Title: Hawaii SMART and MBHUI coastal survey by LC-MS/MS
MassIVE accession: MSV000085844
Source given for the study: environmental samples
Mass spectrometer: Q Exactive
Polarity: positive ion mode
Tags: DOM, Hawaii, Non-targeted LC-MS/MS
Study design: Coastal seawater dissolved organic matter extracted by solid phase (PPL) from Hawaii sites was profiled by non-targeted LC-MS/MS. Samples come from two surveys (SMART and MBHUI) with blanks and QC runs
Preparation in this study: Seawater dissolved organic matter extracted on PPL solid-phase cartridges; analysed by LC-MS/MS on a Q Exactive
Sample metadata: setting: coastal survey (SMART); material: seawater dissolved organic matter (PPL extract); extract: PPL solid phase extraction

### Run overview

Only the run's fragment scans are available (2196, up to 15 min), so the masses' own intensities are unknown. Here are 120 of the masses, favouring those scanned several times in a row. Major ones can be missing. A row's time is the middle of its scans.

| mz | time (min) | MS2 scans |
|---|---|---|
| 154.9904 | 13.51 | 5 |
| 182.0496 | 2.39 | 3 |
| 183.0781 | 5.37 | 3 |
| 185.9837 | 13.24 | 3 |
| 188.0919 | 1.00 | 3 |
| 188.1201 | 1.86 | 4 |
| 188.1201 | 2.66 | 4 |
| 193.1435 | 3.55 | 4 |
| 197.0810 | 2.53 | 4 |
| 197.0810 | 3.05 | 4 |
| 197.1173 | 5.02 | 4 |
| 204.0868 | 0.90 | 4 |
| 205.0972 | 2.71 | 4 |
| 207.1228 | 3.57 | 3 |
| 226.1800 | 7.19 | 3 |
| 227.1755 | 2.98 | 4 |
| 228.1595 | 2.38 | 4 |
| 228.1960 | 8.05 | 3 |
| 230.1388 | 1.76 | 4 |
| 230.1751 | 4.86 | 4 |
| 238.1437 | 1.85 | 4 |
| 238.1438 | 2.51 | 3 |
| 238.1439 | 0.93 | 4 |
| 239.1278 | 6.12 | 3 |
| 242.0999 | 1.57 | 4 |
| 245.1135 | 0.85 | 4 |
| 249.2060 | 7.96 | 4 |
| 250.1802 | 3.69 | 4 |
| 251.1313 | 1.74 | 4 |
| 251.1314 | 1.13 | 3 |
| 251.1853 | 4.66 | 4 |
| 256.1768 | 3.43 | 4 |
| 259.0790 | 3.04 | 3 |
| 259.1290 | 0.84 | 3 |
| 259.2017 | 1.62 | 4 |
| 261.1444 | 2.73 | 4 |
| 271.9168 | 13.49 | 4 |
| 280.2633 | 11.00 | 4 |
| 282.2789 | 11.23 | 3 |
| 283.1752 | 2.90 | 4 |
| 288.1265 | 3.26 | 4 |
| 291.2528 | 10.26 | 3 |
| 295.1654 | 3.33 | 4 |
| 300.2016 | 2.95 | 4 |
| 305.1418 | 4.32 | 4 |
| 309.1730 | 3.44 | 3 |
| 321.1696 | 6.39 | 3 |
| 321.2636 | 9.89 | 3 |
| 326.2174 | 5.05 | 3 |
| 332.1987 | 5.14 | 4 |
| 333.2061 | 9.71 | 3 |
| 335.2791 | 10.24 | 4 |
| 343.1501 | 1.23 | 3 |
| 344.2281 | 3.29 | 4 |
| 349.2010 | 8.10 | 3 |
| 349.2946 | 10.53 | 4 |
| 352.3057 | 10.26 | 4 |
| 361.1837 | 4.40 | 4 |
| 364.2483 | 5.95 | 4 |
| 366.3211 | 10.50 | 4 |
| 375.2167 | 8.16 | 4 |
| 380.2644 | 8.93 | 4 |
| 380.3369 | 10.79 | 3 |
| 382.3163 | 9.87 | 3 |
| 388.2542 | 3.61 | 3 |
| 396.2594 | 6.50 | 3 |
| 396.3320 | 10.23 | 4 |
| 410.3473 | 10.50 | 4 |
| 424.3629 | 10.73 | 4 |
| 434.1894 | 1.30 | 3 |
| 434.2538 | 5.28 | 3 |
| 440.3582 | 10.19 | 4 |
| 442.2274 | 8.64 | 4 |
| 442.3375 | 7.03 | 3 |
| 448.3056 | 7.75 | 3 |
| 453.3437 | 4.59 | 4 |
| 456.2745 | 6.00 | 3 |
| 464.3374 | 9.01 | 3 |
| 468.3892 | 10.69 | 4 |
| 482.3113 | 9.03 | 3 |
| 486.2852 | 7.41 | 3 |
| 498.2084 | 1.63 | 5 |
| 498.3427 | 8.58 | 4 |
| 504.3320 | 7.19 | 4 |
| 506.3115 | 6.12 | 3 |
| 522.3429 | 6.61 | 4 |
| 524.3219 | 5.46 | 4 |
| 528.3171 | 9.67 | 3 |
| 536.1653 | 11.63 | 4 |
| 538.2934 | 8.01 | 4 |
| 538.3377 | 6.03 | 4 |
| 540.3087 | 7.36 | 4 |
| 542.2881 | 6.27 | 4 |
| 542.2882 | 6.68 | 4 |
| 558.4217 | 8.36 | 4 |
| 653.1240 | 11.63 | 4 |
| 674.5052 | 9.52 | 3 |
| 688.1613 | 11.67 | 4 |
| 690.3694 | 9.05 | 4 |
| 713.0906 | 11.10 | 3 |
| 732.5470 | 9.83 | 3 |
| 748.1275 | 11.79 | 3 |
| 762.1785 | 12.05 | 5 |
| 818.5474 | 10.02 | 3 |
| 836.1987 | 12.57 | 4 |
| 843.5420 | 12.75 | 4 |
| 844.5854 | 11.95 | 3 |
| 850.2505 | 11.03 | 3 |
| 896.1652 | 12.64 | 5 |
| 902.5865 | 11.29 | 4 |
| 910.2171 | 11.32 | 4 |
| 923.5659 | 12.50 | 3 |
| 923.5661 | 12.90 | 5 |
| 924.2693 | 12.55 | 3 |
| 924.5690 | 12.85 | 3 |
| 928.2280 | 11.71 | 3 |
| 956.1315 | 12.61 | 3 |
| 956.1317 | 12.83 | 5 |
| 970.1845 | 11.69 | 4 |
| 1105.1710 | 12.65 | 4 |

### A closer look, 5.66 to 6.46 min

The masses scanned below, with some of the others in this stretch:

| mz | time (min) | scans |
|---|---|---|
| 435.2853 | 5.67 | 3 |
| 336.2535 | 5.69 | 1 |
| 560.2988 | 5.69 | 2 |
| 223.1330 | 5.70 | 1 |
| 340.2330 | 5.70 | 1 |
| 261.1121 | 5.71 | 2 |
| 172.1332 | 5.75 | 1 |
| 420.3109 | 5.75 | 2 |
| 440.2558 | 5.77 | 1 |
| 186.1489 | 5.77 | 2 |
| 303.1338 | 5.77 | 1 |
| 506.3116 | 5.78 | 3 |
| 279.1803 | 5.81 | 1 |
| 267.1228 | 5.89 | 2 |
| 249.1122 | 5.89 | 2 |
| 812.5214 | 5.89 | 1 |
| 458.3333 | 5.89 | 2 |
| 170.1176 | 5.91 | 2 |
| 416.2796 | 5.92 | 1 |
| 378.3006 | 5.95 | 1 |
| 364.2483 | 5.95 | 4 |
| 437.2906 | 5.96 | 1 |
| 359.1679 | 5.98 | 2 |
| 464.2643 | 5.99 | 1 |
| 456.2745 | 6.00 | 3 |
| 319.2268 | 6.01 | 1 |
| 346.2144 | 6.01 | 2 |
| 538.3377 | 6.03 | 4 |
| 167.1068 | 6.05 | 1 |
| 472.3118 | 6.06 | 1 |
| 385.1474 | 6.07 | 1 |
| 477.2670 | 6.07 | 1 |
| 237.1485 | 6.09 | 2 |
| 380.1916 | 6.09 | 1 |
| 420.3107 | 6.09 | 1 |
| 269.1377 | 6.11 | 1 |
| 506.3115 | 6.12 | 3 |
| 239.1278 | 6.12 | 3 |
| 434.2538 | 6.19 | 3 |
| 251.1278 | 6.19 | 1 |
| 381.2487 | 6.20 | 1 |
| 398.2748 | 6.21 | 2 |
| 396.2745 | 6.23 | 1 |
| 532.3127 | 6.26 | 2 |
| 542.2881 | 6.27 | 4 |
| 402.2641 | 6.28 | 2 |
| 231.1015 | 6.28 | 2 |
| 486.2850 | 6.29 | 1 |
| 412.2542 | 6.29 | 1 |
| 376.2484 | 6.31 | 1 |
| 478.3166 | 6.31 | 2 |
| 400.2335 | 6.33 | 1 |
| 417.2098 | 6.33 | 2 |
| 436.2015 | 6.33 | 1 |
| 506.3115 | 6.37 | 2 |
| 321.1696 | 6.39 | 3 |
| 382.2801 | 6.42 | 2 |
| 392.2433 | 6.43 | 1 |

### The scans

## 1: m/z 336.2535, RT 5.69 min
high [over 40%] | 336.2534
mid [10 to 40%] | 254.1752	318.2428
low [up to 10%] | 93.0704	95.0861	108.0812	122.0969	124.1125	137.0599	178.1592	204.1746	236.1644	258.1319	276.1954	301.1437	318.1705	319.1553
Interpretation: C20H34NO3+; most likely C20H33NO3 as [M+H]+. No structure assigned.
Peak assignments: 93.0704 C7H9+; 95.0861 C7H11+; 108.0812 C7H10N+; 122.0969 C8H12N+; 124.1125 C8H14N+; 137.0599 C8H9O2+; 178.1592 C12H20N+; 204.1746 C14H22N+; 236.1644 C14H22NO2+; 254.1752 C14H24NO3+; 318.2428 C20H32NO2+; 336.2534 precursor

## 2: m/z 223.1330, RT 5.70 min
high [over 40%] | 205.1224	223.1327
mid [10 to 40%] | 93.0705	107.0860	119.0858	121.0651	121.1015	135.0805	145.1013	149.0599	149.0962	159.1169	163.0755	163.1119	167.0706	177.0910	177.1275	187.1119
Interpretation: The ion is C13H19O3+.
Peak assignments: 93.0705 C7H9+; 107.0860 C8H11+; 119.0858 C9H11+; 121.0651 C8H9O+; 121.1015 C9H13+; 135.0805 C9H11O+; 145.1013 C11H13+; 149.0599 C9H9O2+; 149.0962 C10H13O+; 159.1169 C12H15+; 163.0755 C10H11O2+; 163.1119 C11H15O+; 167.0706 C9H11O3+; 177.0910 C11H13O2+; 177.1275 C12H17O+; 187.1119 C13H15O+; 205.1224 C13H17O2+; 223.1327 precursor

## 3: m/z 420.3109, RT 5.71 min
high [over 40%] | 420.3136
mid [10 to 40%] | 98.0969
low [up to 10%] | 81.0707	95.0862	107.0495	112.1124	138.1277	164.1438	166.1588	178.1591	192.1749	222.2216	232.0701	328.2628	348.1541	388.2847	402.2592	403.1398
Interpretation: C25H42NO4+; most likely C25H41NO4 as [M+H]+. No structure assigned.
Peak assignments: 81.0707 C6H9+; 95.0862 C7H11+; 98.0969 C6H12N+; 107.0495 C7H7O+; 112.1124 C7H14N+; 138.1277 C9H16N+; 164.1438 C11H18N+; 166.1588 C11H20N+; 178.1591 C12H20N+; 192.1749 C13H22N+; 222.2216 C15H28N+; 388.2847 C24H38NO3+; 420.3136 precursor

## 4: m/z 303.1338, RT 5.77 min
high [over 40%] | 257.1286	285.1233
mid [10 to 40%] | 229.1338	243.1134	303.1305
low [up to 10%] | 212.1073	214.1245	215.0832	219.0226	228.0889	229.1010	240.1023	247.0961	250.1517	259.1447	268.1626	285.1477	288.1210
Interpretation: C16H19N2O4+; most likely C16H18N2O4 as [M+H]+. No structure assigned.
Peak assignments: 212.1073 C14H14NO+; 229.1338 C14H17N2O+; 243.1134 C14H15N2O2+; 257.1286 C15H17N2O2+; 285.1233 C16H17N2O3+
Ranked candidates for C16H18N2O4 [M+H]+: C=CC1=C(C)C(=CC2=C(C)C(CCC(=O)O)C(=O)N2)NC1=O: 0.10; CCC1=C(C)C(=O)NC1=CC1=NC(=O)C(CCC(=O)O)=C1C (in silico): 0.07; none of these: 0.83

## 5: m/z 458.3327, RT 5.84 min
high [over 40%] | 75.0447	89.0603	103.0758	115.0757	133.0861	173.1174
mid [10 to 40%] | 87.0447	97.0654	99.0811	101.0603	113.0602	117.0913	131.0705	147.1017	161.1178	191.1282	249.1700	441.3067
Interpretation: C21H48NO9+; most likely C21H44O9 as [M+NH4]+. No structure assigned.
Peak assignments: 75.0447 C3H7O2+; 87.0447 C4H7O2+; 89.0603 C4H9O2+; 97.0654 C6H9O+; 99.0811 C6H11O+; 101.0603 C5H9O2+; 103.0758 C5H11O2+; 113.0602 C6H9O2+; 115.0757 C6H11O2+; 117.0913 C6H13O2+; 131.0705 C6H11O3+; 133.0861 C6H13O3+; 147.1017 C7H15O3+; 161.1178 C8H17O3+; 173.1174 C9H17O3+; 191.1282 C9H19O4+; 249.1700 C12H25O5+; 441.3067 C21H45O9+

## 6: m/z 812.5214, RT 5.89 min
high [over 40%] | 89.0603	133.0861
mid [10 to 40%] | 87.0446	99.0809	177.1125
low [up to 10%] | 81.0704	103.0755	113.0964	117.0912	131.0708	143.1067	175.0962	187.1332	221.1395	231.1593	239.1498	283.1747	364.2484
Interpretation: C36H78NO18+; most likely C36H74O18 as [M+NH4]+. No structure assigned.
Peak assignments: 81.0704 C6H9+; 87.0446 C4H7O2+; 89.0603 C4H9O2+; 99.0809 C6H11O+; 113.0964 C7H13O+; 131.0708 C6H11O3+; 133.0861 C6H13O3+; 143.1067 C8H15O2+; 177.1125 C8H17O4+; 364.2484 C21H34NO4+

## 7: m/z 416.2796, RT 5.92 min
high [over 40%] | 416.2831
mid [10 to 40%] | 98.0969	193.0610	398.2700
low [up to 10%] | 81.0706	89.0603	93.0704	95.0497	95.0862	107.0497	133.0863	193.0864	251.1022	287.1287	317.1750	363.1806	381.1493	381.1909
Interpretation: Neutral losses: H2O to 398.2700. By mass alone: 133.0863 C6H13O3+, 107.0497 C7H7O+, 98.0969 C6H12N+, 95.0862 C7H11+, 95.0497 C6H7O+, 93.0704 C7H9+, 89.0603 C4H9O2+, 81.0706 C6H9+. Often a marker: 89.0603 (polyethylene glycol unit); isomers are possible.

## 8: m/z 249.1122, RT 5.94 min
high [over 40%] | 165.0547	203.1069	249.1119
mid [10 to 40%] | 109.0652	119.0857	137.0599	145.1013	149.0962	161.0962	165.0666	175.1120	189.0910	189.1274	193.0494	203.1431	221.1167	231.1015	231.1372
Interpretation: The ion is C14H17O4+.
Peak assignments: 109.0652 C7H9O+; 119.0857 C9H11+; 137.0599 C8H9O2+; 145.1013 C11H13+; 149.0962 C10H13O+; 161.0962 C11H13O+; 165.0547 C9H9O3+; 175.1120 C12H15O+; 189.0910 C12H13O2+; 193.0494 C10H9O4+; 203.1069 C13H15O2+; 231.1015 C14H15O3+; 249.1119 precursor

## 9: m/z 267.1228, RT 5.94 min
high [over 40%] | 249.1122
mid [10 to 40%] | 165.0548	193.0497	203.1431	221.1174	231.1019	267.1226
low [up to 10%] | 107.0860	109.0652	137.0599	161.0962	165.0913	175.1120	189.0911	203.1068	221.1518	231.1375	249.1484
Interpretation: C14H19O5+; most likely C14H18O5 as [M+H]+. No structure assigned.
Peak assignments: 107.0860 C8H11+; 109.0652 C7H9O+; 137.0599 C8H9O2+; 161.0962 C11H13O+; 165.0548 C9H9O3+; 165.0913 C10H13O2+; 175.1120 C12H15O+; 189.0911 C12H13O2+; 193.0497 C10H9O4+; 203.1068 C13H15O2+; 221.1174 C13H17O3+; 231.1019 C14H15O3+; 249.1122 C14H17O4+; 267.1226 precursor

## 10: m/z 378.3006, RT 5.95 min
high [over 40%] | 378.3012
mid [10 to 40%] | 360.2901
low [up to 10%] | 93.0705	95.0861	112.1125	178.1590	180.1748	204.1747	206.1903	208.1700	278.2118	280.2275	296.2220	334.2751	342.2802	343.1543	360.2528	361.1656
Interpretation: The ion is C23H40NO3+.
Peak assignments: 93.0705 C7H9+; 95.0861 C7H11+; 112.1125 C7H14N+; 178.1590 C12H20N+; 180.1748 C12H22N+; 204.1747 C14H22N+; 206.1903 C14H24N+; 208.1700 C13H22NO+; 278.2118 C17H28NO2+; 280.2275 C17H30NO2+; 296.2220 C17H30NO3+; 334.2751 C21H36NO2+; 342.2802 C23H36NO+; 360.2901 C23H38NO2+; 378.3012 precursor

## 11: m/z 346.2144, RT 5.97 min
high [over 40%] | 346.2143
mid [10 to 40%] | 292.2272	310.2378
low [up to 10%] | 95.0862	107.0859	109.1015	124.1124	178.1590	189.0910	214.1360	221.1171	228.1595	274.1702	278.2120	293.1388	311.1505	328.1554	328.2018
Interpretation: Neutral losses: HCl to 310.2378. Formula candidates: C18H33ClNO3+, score 0.14.

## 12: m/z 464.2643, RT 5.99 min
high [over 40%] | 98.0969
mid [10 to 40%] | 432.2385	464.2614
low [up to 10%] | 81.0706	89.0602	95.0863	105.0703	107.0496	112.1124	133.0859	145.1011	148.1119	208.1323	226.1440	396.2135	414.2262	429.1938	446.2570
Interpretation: The ion is C25H38NO7+.
Peak assignments: 98.0969 C6H12N+; 112.1124 C7H14N+; 432.2385 C24H34NO6+; 464.2614 precursor

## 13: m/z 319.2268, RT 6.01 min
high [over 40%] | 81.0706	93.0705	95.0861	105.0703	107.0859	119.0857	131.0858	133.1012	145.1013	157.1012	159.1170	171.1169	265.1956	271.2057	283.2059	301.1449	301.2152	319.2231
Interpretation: The ion is C20H31O3+.
Peak assignments: 81.0706 C6H9+; 93.0705 C7H9+; 95.0861 C7H11+; 105.0703 C8H9+; 107.0859 C8H11+; 119.0857 C9H11+; 131.0858 C10H11+; 133.1012 C10H13+; 145.1013 C11H13+; 157.1012 C12H13+; 159.1170 C12H15+; 171.1169 C13H15+; 265.1956 C20H25+; 271.2057 C19H27O+; 283.2059 C20H27O+

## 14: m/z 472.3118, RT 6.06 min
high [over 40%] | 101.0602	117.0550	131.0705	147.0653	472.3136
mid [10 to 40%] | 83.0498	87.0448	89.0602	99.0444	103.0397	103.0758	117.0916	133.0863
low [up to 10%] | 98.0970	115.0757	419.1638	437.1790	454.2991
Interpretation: C21H46NO10+; most likely C21H42O10 as [M+NH4]+. No structure assigned. Class: Carboxylic acids and derivatives.
Peak assignments: 83.0498 C5H7O+; 87.0448 C4H7O2+; 89.0602 C4H9O2+; 99.0444 C5H7O2+; 101.0602 C5H9O2+; 103.0397 C4H7O3+; 103.0758 C5H11O2+; 115.0757 C6H11O2+; 117.0550 C5H9O3+; 117.0916 C6H13O2+; 131.0705 C6H11O3+; 133.0863 C6H13O3+; 147.0653 C6H11O4+; 472.3136 precursor
Ranked candidates for C21H42O10 [M+NH4]+: CCCCOCCOCCOCCOCCOCCOCCOCCOCC(=O)OC: 0.07; CCCOCCOCCOCCOCCOCCOCCOCCOCCC(=O)OC: 0.04; COC(=O)CCOCCOCCOCCOCCOCCOCCOCCOC(C)C: 0.03; none of these: 0.86

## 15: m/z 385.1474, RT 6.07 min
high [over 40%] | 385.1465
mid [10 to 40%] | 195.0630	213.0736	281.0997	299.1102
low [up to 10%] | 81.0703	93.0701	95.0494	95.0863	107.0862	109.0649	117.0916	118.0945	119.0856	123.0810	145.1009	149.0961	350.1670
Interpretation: C16H26NaO9+; most likely C16H26O9 as [M+Na]+. No structure assigned.
Peak assignments: 81.0703 C6H9+; 93.0701 C7H9+; 95.0494 C6H7O+; 95.0863 C7H11+; 107.0862 C8H11+; 109.0649 C7H9O+; 117.0916 C6H13O2+; 119.0856 C9H11+; 123.0810 C8H11O+; 145.1009 C11H13+; 149.0961 C10H13O+; 195.0630 C8H12NaO4+; 213.0736 C8H14NaO5+; 281.0997 C12H18NaO6+; 299.1102 C12H20NaO7+; 385.1465 precursor
Ranked candidates for C16H26O9 [M+Na]+: CC(O)CC(=O)OC(C)CC(=O)OC(C)CC(=O)OC(C)CC(=O)O: 0.46; CCC(O)C(=O)OC(CC)C(=O)OC(CC)C(=O)OC(CC)C(=O)O: 0.04; none of these: 0.50

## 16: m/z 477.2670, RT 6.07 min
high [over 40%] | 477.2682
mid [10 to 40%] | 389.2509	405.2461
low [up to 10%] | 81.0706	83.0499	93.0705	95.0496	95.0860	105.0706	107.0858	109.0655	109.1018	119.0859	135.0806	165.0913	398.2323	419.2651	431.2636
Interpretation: Appears at about the same time as scan 14, and together they fit one molecule, C21H42O10, as [M+NH4]+ there and [M+Na]+ here. So this ion is probably C21H42NaO10+.
Peak assignments: 81.0706 C6H9+; 83.0499 C5H7O+; 93.0705 C7H9+; 95.0496 C6H7O+; 95.0860 C7H11+; 105.0706 C8H9+; 107.0858 C8H11+; 109.0655 C7H9O+; 109.1018 C8H13+; 119.0859 C9H11+; 135.0806 C9H11O+; 165.0913 C10H13O2+; 389.2509 C18H38NaO7+; 405.2461 C18H38NaO8+; 419.2651 C21H39O8+; 431.2636 C20H40NaO8+; 477.2682 precursor

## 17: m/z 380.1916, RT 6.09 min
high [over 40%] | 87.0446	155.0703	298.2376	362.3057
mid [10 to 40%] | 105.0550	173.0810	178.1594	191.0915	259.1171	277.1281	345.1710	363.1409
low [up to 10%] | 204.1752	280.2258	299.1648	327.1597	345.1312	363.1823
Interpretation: Comes out with scan 15, and the two masses fit one molecule, C16H26O9, as [M+Na]+ there and [M+NH4]+ here. That would make the ion C16H30NO9+.
Peak assignments: 87.0446 C4H7O2+; 105.0550 C4H9O3+; 155.0703 C8H11O3+; 173.0810 C8H13O4+; 178.1594 C12H20N+; 191.0915 C8H15O5+; 204.1752 C14H22N+; 277.1281 C12H21O7+
Ranked candidates for C16H26O9 [M+NH4]+: CC(O)CC(=O)OC(C)CC(=O)OC(C)CC(=O)OC(C)CC(=O)O: 0.50; none of these: 0.50

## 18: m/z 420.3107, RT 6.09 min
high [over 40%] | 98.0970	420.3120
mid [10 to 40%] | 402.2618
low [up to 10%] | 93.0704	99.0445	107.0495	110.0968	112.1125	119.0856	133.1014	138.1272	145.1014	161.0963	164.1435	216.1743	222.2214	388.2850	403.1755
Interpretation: C25H42NO4+; most likely C25H41NO4 as [M+H]+. No structure assigned.
Peak assignments: 93.0704 C7H9+; 98.0970 C6H12N+; 107.0495 C7H7O+; 112.1125 C7H14N+; 138.1272 C9H16N+; 222.2214 C15H28N+; 420.3120 precursor

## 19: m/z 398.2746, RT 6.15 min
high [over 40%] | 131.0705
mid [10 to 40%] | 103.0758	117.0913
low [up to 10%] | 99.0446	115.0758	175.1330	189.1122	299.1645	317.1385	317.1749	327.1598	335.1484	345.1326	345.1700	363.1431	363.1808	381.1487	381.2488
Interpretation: C18H40NO8+; most likely C18H36O8 as [M+NH4]+. No structure assigned. Class: Organooxygen compounds.
Peak assignments: 103.0758 C5H11O2+; 115.0758 C6H11O2+; 117.0913 C6H13O2+; 131.0705 C6H11O3+; 175.1330 C9H19O3+; 189.1122 C9H17O4+; 381.2488 C18H37O8+
Ranked candidates for C18H36O8 [M+NH4]+: CC(O)COC(C)COC(C)COC(C)COC(C)COC(C)C(=O)O (in silico): 0.14; CC(O)COC(C)COC(C)COC(C)C(=O)OC(C)COC(C)CO: 0.05; none of these: 0.81

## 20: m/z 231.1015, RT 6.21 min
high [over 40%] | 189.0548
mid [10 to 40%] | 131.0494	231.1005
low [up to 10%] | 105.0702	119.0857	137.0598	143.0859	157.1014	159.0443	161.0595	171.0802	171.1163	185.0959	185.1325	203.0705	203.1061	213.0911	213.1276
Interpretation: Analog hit: Murrayone | C=C(C)C(=O)Cc1c(OC)ccc2ccc(=O)oc12 | [M+H]+ | delta -27.9949 | -CO. (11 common, 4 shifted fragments) Ion C14H15O3+, neutral C14H14O3. The formula is firmer than the structure.
Peak assignments: 105.0702 C8H9+; 131.0494 C9H7O+; 157.1014 C12H13+; 159.0443 C10H7O2+; 161.0595 C10H9O2+; 171.0802 C12H11O+; 185.0959 C13H13O+; 189.0548 C11H9O3+; 203.0705 C12H11O3+; 203.1061 C13H15O2+; 213.0911 C14H13O2+; 231.1005 precursor

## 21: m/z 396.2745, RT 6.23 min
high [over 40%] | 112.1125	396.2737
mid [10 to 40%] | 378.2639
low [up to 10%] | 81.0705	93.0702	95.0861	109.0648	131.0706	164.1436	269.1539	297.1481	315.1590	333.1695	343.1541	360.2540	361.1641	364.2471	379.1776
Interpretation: C22H38NO5+; most likely C22H37NO5 as [M+H]+. No structure assigned.
Peak assignments: 112.1125 C7H14N+; 378.2639 C22H36NO4+; 396.2737 precursor

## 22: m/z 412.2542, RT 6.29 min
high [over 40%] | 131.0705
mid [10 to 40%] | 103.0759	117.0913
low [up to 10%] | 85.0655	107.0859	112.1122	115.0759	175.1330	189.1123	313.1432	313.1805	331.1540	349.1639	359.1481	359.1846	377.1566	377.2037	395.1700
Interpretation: C18H38NO9+; most likely C18H34O9 as [M+NH4]+. No structure assigned.
Peak assignments: 103.0759 C5H11O2+; 117.0913 C6H13O2+; 131.0705 C6H11O3+; 175.1330 C9H19O3+

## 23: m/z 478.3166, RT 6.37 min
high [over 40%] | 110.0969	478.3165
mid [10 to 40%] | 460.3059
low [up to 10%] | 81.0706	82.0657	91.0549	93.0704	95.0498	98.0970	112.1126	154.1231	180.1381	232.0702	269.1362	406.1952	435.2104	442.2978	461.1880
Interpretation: The ion is C27H44NO6+.
Peak assignments: 81.0706 C6H9+; 91.0549 C7H7+; 93.0704 C7H9+; 95.0498 C6H7O+; 98.0970 C6H12N+; 110.0969 C7H12N+; 112.1126 C7H14N+; 180.1381 C11H18NO+; 460.3059 C27H42NO5+; 478.3165 precursor

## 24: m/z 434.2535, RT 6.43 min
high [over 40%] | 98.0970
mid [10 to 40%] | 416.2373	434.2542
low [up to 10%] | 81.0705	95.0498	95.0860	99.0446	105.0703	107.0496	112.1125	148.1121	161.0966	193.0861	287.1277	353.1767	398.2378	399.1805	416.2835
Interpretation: C24H36NO6+; most likely C24H35NO6 as [M+H]+. No structure assigned.
Peak assignments: 98.0970 C6H12N+; 193.0861 C11H13O3+; 434.2542 precursor

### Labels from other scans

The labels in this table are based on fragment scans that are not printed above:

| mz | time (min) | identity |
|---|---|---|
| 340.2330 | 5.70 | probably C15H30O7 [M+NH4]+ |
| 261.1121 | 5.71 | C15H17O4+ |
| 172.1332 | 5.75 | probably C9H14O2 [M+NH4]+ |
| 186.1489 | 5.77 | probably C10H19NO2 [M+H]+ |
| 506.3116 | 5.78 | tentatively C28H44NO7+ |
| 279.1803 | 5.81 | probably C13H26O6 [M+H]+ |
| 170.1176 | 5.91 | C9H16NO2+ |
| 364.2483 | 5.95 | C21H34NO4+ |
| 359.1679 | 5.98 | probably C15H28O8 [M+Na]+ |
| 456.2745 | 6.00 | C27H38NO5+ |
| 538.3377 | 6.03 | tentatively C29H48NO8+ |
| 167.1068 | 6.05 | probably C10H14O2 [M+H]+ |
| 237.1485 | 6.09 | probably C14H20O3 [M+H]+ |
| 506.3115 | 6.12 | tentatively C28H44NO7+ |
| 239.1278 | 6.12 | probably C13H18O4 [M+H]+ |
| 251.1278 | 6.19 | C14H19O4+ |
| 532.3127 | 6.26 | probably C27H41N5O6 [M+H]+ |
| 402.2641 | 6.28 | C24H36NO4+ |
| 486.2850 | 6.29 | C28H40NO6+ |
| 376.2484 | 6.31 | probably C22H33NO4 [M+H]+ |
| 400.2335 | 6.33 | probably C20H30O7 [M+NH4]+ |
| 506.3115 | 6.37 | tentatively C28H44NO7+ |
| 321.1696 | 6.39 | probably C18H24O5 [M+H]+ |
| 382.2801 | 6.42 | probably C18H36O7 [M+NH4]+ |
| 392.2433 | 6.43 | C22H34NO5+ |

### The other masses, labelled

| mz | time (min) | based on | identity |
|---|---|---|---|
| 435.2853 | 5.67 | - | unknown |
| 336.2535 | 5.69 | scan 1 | probably C20H33NO3 [M+H]+ |
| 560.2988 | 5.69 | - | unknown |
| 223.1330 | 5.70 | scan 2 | C13H19O3+ |
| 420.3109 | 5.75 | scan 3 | probably C25H41NO4 [M+H]+ |
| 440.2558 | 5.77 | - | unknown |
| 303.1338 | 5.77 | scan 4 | probably C16H18N2O4 [M+H]+ |
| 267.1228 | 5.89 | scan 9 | probably C14H18O5 [M+H]+ |
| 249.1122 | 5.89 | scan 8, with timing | probably [M+H-H2O]+ of the molecule that gives 267.1228 (C14H18O5) |
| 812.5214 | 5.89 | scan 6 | probably C36H74O18 [M+NH4]+, in a PEG-type series, so probably a contaminant |
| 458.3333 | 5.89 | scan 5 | probably C21H44O9 [M+NH4]+ |
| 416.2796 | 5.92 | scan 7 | unknown |
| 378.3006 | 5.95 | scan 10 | C23H40NO3+ |
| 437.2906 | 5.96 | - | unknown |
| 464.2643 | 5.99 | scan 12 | C25H38NO7+ |
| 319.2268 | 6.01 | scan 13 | C20H31O3+ |
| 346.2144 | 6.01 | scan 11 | unknown |
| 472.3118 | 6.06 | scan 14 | probably C21H42O10 [M+NH4]+ |
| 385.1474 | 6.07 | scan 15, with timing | probably [M+Na]+ of the molecule that gives 380.1916 (C16H26O9) |
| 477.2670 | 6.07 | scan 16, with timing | probably [M+Na]+ of the molecule that gives 472.3118 (C21H42O10) |
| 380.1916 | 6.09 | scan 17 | probably C16H26O9 [M+NH4]+ |
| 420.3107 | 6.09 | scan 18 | probably C25H41NO4 [M+H]+ |
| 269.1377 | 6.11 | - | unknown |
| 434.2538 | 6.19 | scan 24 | probably C24H35NO6 [M+H]+ |
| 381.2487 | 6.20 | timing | probably [M+H]+ of the molecule that gives 398.2748 (C18H36O8) |
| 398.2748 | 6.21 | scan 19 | probably C18H36O8 [M+NH4]+ |
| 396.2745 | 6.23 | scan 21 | probably C22H37NO5 [M+H]+ |
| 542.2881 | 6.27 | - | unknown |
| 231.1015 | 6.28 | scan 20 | probably C14H14O3 [M+H]+ |
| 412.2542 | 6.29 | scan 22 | probably C18H34O9 [M+NH4]+ |
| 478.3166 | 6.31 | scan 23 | C27H44NO6+ |
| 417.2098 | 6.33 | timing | probably [M+Na]+ of the molecule that gives 412.2542 (C18H34O9) |
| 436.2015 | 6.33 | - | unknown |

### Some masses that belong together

- At 5.89 min, 2 masses probably come from one molecule, C14H18O5: 267.1228 [M+H]+ and 249.1122 [M+H-H2O]+.
- At 6.06 min, 2 masses probably come from one molecule, C21H42O10: 472.3118 [M+NH4]+ and 477.2670 [M+Na]+.
- At 6.09 min, 2 masses probably come from one molecule, C16H26O9: 380.1916 [M+NH4]+ and 385.1474 [M+Na]+.
- At 6.21 min, 2 masses probably come from one molecule, C18H36O8: 398.2748 [M+NH4]+ and 381.2487 [M+H]+.
- At 6.29 min, 2 masses probably come from one molecule, C18H34O9: 412.2542 [M+NH4]+ and 417.2098 [M+Na]+.